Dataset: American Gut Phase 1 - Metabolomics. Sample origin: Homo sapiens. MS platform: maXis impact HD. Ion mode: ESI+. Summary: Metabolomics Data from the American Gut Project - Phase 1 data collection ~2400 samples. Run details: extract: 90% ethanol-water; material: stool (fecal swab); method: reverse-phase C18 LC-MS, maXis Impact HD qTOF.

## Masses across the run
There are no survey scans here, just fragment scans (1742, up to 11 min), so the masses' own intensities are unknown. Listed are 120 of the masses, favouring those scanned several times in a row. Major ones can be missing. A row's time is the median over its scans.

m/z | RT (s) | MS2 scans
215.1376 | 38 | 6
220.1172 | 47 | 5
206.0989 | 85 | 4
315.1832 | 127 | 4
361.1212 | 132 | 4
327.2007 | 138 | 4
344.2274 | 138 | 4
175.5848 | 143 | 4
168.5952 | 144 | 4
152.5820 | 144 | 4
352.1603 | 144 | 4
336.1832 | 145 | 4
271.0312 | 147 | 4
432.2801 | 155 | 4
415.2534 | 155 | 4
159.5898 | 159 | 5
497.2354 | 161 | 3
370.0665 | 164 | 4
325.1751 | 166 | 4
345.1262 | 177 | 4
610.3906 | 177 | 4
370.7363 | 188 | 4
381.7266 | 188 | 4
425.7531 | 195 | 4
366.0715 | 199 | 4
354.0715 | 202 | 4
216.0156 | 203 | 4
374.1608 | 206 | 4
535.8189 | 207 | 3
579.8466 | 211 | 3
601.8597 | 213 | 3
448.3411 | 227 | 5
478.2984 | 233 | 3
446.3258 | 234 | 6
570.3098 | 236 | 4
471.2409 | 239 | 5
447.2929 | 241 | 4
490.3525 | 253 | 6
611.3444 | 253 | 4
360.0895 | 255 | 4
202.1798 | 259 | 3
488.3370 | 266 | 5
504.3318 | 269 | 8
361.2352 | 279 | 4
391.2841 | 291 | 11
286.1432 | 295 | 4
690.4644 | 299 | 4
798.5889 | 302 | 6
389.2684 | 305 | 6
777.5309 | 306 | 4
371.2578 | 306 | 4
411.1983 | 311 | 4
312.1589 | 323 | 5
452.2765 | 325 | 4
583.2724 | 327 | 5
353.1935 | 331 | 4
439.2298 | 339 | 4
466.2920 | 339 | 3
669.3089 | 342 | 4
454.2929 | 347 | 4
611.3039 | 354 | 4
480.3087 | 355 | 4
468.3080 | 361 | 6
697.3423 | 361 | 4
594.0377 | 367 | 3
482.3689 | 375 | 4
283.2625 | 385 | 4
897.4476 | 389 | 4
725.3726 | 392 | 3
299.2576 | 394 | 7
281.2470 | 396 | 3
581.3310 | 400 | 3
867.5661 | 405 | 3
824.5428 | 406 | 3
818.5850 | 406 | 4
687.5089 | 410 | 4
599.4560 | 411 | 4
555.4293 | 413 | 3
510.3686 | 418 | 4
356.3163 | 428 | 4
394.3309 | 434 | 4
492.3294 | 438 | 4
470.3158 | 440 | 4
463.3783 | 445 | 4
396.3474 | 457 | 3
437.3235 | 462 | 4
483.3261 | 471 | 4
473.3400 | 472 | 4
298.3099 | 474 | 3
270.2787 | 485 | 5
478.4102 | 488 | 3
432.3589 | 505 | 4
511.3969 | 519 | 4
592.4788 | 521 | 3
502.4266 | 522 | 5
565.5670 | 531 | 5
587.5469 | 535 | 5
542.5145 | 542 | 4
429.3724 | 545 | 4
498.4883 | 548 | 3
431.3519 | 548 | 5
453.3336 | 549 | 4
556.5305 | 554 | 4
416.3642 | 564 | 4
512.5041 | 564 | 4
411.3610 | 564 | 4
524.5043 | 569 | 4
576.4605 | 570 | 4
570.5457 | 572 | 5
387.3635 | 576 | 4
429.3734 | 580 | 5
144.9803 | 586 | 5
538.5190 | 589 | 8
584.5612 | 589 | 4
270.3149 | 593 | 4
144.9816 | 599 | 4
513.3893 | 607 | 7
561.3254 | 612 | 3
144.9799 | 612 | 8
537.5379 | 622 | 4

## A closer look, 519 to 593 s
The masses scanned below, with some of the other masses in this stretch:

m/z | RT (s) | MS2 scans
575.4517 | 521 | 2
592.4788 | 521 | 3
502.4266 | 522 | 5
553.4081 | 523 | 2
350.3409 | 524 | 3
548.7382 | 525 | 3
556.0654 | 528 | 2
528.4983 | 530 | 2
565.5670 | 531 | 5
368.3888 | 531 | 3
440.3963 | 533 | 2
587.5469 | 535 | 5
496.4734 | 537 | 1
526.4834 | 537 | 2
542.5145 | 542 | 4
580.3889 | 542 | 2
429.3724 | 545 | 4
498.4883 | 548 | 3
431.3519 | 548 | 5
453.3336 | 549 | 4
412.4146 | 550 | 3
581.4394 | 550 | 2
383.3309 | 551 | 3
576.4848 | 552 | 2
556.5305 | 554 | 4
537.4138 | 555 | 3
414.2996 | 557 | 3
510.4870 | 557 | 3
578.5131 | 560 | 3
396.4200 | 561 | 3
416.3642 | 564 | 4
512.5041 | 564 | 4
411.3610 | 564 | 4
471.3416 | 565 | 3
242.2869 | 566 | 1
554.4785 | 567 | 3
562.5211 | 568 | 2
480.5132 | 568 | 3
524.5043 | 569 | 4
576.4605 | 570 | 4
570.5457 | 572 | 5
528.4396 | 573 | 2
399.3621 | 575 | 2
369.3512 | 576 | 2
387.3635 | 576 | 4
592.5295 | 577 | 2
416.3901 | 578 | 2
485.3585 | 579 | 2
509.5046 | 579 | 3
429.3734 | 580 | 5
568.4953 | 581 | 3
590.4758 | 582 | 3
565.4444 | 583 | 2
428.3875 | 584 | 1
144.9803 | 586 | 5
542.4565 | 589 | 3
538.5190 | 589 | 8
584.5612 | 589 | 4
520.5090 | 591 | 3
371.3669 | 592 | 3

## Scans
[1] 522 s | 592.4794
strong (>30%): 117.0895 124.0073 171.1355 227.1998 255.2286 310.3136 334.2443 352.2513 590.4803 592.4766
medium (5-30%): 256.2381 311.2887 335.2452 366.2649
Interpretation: Ion formula probably C32H66NO8+. A better scan would help confirm this. Some main peaks are unassigned, so the spectrum may be mixed.

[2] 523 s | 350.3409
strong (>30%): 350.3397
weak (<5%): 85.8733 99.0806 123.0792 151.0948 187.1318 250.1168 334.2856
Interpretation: Ion formula probably C23H44NO+. A better scan would help confirm this.

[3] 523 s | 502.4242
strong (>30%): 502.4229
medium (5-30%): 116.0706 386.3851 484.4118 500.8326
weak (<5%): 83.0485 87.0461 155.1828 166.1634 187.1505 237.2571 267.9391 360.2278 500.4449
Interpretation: Ion formula probably C32H56NO3+.

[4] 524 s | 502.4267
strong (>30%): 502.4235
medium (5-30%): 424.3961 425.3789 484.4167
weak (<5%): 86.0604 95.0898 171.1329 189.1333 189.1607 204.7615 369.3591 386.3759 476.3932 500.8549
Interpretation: Tentative formulas, best first: C29H60NO3S+ 0.11.

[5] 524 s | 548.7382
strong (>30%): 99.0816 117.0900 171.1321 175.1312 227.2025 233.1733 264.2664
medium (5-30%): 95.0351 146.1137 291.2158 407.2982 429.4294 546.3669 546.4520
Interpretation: By mass alone: 117.0900 C6H13O2+.

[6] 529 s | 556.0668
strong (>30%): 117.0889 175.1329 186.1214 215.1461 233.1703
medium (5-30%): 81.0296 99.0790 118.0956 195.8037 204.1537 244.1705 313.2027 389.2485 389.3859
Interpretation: Not annotated.

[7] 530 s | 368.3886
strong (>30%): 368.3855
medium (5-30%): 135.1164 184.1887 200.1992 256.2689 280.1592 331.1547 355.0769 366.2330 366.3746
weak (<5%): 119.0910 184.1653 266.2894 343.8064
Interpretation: Ion formula probably C24H50NO+.

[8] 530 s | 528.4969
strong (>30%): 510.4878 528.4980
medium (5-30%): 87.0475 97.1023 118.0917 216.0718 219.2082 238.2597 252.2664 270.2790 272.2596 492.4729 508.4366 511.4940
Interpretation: Ion formula probably C32H66NO4+.

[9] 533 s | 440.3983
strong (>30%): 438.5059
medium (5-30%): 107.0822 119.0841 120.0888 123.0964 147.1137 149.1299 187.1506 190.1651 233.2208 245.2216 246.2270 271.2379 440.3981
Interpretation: No annotation.

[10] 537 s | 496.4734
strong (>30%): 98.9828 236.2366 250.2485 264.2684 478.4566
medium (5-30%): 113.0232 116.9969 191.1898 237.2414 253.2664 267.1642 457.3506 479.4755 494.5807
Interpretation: Ion formula probably C31H62NO3+.

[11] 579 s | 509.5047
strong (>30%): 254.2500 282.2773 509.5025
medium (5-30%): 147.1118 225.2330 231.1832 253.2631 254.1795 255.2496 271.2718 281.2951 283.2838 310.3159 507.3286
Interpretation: Ion formula probably C32H65N2O2+. A better scan would help confirm this.

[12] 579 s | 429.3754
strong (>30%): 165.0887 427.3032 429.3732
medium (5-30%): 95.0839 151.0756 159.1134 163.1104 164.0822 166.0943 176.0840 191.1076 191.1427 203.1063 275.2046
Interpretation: No confident match or formula.

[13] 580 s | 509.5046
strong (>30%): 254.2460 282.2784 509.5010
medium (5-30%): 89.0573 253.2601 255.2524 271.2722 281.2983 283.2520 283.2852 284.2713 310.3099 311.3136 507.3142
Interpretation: Ion formula probably C32H65N2O2+. A better scan would help confirm this. Estimated probability 0.77.
Chance of each structure for C32H64N2O2 [M+H]+: N-[2-(tetradecanoylamino)ethyl]hexadecanamide, CCCCCCCCCCCCCCCC(=O)NCCNC(=O)CCCCCCCCCCCCC, p=0.11; N-[4-(tetradecanoylamino)butyl]tetradecanamide, CCCCCCCCCCCCCC(=O)NCCCCNC(=O)CCCCCCCCCCCCC, p=0.03; something else, p=0.86
Peak assignments: 509.5010 = C32H65N2O2+ (precursor); 282.2784 = C18H36NO+; 271.2722 = C16H35N2O+; 254.2460 = C16H32NO+

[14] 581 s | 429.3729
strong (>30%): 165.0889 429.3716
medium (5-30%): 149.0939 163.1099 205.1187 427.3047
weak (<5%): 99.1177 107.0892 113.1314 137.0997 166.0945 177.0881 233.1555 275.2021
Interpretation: The ion is C29H49O2+. A better scan would help confirm this.

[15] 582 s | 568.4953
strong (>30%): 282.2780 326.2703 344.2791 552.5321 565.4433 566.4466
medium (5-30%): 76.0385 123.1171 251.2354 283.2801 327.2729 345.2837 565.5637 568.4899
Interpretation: The ion is C34H66NO5+.

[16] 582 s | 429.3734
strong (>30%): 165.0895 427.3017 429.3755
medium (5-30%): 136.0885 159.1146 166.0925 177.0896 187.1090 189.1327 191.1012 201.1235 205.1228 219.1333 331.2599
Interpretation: Not annotated.

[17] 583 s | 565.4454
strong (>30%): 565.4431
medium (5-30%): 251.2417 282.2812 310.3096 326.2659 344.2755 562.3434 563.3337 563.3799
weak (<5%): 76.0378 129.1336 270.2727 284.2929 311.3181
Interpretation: Ion formula probably C32H62NaO6+. Another ion of the same compound would help confirm this.

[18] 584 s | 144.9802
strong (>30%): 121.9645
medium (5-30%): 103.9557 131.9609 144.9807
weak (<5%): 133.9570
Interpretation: Likely inorganic or metal-containing ion. Estimated probability 0.80.

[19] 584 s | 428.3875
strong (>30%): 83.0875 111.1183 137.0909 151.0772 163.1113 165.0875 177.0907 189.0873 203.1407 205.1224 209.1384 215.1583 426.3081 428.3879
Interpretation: By mass alone: 163.1113 C11H15O+.

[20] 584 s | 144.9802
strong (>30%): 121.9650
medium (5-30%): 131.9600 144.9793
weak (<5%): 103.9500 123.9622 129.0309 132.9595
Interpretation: Likely inorganic or metal-containing ion. Estimated probability 0.80.

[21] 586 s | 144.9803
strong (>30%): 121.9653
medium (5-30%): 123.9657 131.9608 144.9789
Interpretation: Likely inorganic or metal-containing ion. A better scan would help confirm this. Estimated probability 0.73.

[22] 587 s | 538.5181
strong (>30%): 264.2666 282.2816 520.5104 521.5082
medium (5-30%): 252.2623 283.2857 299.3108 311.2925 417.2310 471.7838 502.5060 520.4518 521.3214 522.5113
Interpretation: Likely formula C34H67NO3 ([M+H]+, ion C34H68NO3+).

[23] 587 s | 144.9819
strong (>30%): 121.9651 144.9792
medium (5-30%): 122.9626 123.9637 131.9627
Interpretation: Likely inorganic or metal-containing ion. Estimated probability 0.80.

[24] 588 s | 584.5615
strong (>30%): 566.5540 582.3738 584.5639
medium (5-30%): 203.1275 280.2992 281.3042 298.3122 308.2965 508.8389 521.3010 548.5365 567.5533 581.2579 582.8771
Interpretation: Precursor loses 2 H2O to 548.5365.

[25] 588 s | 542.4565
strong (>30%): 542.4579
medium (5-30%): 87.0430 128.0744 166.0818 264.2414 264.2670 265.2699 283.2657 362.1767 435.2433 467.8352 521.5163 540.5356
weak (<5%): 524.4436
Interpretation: Precursor loses H2O to 524.4436. By mass alone: 87.0430 C4H7O2+.

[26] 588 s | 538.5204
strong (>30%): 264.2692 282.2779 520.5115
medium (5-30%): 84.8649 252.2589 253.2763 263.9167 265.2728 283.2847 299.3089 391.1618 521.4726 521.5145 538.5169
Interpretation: The ion is C34H68NO3+.

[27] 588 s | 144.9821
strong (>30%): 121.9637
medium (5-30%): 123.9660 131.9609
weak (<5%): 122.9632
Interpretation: Likely inorganic or metal-containing ion. Estimated probability 0.80.

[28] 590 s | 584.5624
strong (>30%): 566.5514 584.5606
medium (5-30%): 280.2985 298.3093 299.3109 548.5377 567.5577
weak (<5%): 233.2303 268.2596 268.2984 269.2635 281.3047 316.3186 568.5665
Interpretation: The ion is C36H74NO4+.

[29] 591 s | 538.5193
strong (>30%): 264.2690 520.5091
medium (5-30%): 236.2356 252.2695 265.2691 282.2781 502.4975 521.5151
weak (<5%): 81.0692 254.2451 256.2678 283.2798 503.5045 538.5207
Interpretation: The ion is C34H68NO3+. A better scan would help confirm this.

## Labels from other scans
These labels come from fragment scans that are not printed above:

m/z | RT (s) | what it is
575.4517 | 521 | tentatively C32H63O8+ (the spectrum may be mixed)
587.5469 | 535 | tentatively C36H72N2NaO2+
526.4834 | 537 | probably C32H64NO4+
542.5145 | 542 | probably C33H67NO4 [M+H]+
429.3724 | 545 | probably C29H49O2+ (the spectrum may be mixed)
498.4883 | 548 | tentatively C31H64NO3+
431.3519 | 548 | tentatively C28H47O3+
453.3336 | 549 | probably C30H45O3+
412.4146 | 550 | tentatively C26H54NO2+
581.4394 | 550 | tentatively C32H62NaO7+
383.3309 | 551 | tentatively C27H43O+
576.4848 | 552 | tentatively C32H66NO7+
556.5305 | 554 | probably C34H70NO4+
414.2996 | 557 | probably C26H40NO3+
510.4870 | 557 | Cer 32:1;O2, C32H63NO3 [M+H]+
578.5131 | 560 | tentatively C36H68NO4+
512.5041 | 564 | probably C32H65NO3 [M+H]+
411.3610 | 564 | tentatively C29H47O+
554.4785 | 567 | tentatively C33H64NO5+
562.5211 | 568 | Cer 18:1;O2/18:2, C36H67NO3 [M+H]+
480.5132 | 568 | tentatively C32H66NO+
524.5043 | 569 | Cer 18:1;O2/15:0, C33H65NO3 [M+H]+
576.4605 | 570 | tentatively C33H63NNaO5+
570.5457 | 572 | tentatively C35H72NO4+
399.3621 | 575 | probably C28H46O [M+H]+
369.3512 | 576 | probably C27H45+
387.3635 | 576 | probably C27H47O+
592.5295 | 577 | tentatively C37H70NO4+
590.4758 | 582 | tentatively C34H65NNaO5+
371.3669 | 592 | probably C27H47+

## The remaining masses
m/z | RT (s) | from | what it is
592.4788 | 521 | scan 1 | tentatively C32H66NO8+ (the spectrum may be mixed)
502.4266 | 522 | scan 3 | tentatively C32H56NO3+
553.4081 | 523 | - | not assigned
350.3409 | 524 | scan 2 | tentatively C23H44NO+
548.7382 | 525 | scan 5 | not assigned
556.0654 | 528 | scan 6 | not assigned
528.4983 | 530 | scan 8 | tentatively C32H66NO4+
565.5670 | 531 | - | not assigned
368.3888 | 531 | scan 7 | tentatively C24H50NO+
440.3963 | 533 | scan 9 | not assigned
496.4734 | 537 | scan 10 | tentatively C31H62NO3+
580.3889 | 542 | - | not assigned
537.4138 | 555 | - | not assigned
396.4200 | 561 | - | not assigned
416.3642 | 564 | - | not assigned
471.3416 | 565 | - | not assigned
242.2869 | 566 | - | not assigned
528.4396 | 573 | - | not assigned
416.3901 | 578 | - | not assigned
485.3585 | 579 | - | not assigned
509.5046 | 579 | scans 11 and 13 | tentatively C32H65N2O2+
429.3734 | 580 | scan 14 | probably C29H49O2+
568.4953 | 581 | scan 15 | probably C34H66NO5+
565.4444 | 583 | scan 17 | tentatively C32H62NaO6+
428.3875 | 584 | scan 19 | not assigned
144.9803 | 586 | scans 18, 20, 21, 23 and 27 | probably an inorganic or metal-containing ion
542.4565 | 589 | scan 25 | not assigned
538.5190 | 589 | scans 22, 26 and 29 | probably C34H67NO3 [M+H]+
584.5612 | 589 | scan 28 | probably C36H74NO4+
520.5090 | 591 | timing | probably [M+H-H2O]+ of the molecule that gives 538.5190 (C34H67NO3)

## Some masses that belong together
- At 589 s, 2 masses probably come from one molecule, C34H67NO3: 538.5190 [M+H]+ and 520.5090 [M+H-H2O]+.